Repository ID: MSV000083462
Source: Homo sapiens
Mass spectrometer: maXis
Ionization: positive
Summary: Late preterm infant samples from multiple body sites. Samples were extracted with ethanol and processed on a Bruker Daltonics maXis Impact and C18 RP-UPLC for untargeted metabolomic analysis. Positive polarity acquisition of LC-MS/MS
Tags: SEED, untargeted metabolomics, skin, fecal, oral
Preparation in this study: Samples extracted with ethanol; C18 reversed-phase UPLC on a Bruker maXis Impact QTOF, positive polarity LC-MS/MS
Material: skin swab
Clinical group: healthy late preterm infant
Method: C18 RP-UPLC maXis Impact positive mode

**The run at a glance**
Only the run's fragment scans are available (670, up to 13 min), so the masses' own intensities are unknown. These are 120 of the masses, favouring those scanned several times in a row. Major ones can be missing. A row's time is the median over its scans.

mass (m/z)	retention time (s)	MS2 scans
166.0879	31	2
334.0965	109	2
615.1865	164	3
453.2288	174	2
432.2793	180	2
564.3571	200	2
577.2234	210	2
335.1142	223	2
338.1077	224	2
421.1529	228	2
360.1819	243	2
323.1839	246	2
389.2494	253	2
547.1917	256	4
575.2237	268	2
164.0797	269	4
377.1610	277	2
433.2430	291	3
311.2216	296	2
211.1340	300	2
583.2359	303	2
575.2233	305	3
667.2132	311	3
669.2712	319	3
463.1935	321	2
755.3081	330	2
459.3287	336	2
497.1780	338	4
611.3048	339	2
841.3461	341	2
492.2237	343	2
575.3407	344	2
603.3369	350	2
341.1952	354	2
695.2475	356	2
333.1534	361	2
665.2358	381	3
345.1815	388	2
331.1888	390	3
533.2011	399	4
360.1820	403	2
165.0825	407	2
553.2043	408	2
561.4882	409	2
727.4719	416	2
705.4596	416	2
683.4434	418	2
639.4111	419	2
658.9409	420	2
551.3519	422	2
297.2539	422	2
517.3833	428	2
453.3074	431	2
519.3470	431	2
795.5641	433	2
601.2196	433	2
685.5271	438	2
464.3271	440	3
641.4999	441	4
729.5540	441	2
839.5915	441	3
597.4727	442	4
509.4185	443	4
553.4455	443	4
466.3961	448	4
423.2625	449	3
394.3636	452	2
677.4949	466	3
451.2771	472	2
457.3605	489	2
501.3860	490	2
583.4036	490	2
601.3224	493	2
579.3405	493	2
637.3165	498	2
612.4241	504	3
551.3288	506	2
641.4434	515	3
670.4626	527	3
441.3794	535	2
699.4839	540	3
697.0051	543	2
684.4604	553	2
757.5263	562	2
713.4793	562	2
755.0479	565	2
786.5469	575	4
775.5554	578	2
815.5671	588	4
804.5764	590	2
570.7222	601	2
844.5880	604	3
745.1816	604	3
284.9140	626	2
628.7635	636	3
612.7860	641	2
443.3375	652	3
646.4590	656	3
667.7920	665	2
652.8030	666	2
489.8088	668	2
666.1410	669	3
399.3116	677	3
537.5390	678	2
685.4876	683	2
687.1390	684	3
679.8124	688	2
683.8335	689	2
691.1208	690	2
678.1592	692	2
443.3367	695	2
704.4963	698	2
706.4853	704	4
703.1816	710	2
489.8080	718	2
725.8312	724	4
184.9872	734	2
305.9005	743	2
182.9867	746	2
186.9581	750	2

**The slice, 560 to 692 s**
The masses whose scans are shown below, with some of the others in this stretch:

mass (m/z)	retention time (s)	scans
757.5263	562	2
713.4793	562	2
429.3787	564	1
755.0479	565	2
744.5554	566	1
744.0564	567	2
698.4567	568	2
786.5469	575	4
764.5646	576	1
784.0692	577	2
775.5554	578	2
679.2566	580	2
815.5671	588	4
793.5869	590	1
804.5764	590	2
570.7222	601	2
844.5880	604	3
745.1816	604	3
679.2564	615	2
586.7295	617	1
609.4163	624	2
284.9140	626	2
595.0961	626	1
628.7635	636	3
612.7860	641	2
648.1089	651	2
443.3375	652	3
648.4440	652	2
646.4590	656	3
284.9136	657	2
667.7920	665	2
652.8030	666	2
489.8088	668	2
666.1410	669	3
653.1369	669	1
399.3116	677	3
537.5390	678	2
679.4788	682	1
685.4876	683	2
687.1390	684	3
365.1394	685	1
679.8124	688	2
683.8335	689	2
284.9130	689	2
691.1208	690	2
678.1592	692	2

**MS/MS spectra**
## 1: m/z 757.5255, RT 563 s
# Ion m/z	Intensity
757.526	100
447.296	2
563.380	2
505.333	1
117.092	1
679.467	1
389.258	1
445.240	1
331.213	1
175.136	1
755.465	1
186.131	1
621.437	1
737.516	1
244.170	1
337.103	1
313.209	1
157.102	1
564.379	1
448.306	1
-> Best ion formula, uncertain: C42H75N2NaO6P+. This ion alone may not settle the call. (p = 0.87)

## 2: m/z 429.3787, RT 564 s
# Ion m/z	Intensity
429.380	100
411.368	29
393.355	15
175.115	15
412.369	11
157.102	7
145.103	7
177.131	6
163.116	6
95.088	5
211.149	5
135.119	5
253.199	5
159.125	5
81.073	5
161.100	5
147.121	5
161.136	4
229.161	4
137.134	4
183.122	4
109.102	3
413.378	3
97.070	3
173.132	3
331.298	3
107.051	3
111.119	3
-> Mass differences fit H2O to 411.368, 2 H2O to 393.355. Fragments with one fitting formula: 137.134 C10H17+, 109.102 C8H13+. No confident formula. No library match.

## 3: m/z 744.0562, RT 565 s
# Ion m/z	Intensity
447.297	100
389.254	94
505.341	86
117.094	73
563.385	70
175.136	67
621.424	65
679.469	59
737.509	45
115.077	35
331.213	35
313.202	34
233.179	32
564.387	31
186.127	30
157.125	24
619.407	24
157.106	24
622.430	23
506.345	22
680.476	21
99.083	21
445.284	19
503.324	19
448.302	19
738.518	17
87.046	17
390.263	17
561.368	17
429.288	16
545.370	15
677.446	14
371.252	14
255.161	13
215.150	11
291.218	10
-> Fragments with one fitting formula: 115.077 C6H11O2+, 87.046 C4H7O2+. No confident formula. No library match.

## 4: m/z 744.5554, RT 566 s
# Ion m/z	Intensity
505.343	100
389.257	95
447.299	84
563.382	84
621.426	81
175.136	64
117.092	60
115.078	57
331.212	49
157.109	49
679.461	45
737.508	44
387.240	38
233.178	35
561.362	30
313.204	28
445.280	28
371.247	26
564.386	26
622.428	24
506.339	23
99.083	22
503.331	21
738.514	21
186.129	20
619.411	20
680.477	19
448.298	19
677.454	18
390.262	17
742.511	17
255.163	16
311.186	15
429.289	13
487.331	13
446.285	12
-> Best ion formula, uncertain: C41H79NO8P+. This scan alone may not settle the call.

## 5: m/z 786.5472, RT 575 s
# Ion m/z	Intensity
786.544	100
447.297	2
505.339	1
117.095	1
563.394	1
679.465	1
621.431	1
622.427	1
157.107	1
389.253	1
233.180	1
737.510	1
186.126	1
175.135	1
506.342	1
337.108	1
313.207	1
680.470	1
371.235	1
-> Best ion formula, uncertain: C44H78NNaO7P+. This ion alone may not settle the call. (p = 0.70)

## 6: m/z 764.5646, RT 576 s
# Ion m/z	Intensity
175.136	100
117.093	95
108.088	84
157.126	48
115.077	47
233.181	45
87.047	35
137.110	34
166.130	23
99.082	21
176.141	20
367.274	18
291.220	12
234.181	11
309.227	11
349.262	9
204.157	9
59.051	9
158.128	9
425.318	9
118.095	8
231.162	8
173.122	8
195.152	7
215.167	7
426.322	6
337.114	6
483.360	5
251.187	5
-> A weak lead: PC O-36:6, C44H78NO7P, [M+H]+. This scan alone may not settle the call. (p = 0.63)

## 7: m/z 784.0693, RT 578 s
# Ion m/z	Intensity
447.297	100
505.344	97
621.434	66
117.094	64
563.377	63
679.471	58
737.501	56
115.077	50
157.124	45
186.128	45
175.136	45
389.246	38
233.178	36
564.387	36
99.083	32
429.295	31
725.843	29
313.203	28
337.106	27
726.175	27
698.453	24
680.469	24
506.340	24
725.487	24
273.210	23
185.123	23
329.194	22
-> Fragments with one fitting formula: 157.124 C9H17O2+, 115.077 C6H11O2+. No confident formula. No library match.

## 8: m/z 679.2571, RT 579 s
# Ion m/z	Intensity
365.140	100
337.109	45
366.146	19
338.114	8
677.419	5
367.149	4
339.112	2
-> Formula candidates: C33H43O15+, score 0.26; C31H44NaO15+, score 0.10. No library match.

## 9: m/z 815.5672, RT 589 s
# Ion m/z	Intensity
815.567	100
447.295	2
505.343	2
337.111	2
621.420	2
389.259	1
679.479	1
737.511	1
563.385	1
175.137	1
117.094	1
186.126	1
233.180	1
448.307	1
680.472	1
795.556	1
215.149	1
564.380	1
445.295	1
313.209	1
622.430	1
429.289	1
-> Best ion formula, uncertain: C46H81NaO8P+. This ion alone may not settle the call. (p = 0.54)

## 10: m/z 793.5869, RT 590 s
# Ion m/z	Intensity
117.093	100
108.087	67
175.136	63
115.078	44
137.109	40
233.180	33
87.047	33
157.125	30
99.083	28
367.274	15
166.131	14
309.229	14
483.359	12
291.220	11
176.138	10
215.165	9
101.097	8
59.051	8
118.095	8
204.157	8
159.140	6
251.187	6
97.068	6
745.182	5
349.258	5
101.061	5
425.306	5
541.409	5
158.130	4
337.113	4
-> Fragments with one fitting formula: 137.109 C8H13N2+, 117.093 C6H13O2+, 59.051 C3H7O+. No confident formula. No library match.

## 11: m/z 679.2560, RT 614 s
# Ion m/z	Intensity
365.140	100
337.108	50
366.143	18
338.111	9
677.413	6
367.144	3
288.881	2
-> Formula candidates: C31H44NaO15+, score 0.15. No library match.

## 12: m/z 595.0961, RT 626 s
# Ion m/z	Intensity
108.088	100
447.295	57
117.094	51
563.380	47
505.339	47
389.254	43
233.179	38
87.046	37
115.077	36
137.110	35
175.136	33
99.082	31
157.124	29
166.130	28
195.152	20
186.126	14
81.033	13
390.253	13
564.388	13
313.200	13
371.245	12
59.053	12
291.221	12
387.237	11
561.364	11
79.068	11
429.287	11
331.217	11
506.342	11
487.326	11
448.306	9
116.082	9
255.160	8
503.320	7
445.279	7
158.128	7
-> Fragments with one fitting formula: 157.124 C9H17O2+, 115.077 C6H11O2+. No confident formula. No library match.

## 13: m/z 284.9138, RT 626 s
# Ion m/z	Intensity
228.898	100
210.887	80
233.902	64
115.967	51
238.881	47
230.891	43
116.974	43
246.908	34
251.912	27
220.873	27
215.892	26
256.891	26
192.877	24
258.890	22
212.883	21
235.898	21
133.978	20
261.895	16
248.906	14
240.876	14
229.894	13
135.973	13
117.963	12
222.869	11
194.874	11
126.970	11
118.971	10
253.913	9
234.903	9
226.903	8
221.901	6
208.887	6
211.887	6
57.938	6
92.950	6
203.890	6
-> Reads as inorganic or metal-containing ion. (p = 0.80)

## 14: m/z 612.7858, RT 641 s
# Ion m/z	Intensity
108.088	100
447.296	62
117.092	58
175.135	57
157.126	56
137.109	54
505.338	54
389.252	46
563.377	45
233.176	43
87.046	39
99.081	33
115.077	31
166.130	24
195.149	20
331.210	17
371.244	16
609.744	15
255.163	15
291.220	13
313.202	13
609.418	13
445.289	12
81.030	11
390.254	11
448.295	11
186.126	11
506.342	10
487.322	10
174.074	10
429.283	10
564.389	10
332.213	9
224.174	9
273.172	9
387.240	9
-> Fragments with one fitting formula: 137.109 C8H13N2+, 87.046 C4H7O2+. No confident formula. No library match.

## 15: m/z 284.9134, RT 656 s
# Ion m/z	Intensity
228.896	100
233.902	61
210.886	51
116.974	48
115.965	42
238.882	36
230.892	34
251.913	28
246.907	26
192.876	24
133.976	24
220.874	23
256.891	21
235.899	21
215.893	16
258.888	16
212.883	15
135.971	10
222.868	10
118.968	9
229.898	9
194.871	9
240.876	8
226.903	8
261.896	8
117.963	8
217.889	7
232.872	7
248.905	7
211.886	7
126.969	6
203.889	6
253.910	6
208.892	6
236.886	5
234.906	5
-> Reads as inorganic or metal-containing ion. (p = 0.80)

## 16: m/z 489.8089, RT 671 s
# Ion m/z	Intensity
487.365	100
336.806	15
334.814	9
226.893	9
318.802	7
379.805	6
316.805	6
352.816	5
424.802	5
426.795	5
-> Reads as inorganic or metal-containing ion. (p = 0.80)

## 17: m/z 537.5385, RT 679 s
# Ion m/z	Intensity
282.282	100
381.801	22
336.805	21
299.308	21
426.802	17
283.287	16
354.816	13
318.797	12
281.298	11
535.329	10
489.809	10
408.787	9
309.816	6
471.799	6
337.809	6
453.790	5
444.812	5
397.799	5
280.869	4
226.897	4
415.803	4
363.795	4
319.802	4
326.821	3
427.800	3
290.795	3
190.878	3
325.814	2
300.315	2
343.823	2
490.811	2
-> Fragments: 299.308 C18H39N2O+, 282.282 C18H36NO+, 281.298 C18H37N2+. [M+H]+ of C34H68N2O2; a weak lead is N-[2-(hexadecanoylamino)ethyl]hexadecanamide, CCCCCCCCCCCCCCCC(=O)NCCNC(=O)CCCCCCCCCCCCCCC or something close to it. (p = 0.65)

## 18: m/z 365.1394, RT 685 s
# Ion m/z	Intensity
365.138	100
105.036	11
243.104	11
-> Best ion formula, uncertain: C20H22NaO5+. This scan alone may not settle the call.

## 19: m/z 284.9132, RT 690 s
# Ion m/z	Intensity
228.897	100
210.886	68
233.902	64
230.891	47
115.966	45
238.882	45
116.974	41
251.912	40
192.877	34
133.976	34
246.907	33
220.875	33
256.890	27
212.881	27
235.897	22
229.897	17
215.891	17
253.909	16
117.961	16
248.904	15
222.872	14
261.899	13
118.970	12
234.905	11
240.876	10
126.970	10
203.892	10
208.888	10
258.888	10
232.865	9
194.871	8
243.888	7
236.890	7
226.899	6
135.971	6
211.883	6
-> Reads as inorganic or metal-containing ion. (p = 0.80)

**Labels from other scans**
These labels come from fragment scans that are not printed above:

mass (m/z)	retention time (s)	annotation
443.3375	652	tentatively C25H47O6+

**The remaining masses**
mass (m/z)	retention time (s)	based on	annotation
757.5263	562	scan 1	tentatively C42H75N2NaO6P+
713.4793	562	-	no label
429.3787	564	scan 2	no label
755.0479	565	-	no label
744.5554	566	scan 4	tentatively C41H79NO8P+
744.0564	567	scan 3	no label
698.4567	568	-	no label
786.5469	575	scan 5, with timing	probably [M+Na]+ of the molecule that gives 764.5646 (tentatively PC O-36:6)
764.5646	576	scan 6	tentatively PC O-36:6, C44H78NO7P [M+H]+
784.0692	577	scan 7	no label
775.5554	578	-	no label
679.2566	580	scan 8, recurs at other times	no label (perhaps background, or a peak's tail)
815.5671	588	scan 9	tentatively C46H81NaO8P+
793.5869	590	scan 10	no label
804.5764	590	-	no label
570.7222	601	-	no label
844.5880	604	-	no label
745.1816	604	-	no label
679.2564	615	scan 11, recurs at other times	no label (perhaps background, or a peak's tail)
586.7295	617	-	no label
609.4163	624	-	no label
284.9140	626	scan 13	probably an inorganic or metal-containing ion
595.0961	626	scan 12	no label
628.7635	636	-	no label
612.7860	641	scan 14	no label
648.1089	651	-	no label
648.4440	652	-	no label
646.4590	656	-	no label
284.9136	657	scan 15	probably an inorganic or metal-containing ion
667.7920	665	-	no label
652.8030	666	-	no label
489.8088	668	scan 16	probably an inorganic or metal-containing ion
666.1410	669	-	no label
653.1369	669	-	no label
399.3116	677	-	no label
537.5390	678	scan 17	tentatively N-[2-(hexadecanoylamino)ethyl]hexadecanamide or an isomer, C34H68N2O2 [M+H]+, usually a lab contaminant
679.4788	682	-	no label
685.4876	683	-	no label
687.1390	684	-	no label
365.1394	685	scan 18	tentatively C20H22NaO5+
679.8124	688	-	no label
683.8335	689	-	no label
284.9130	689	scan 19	probably an inorganic or metal-containing ion
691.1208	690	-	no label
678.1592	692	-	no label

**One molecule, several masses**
- At 576 s, 2 masses probably come from one molecule, tentatively PC O-36:6 (C44H78NO7P): 764.5646 [M+H]+ and 786.5469 [M+Na]+.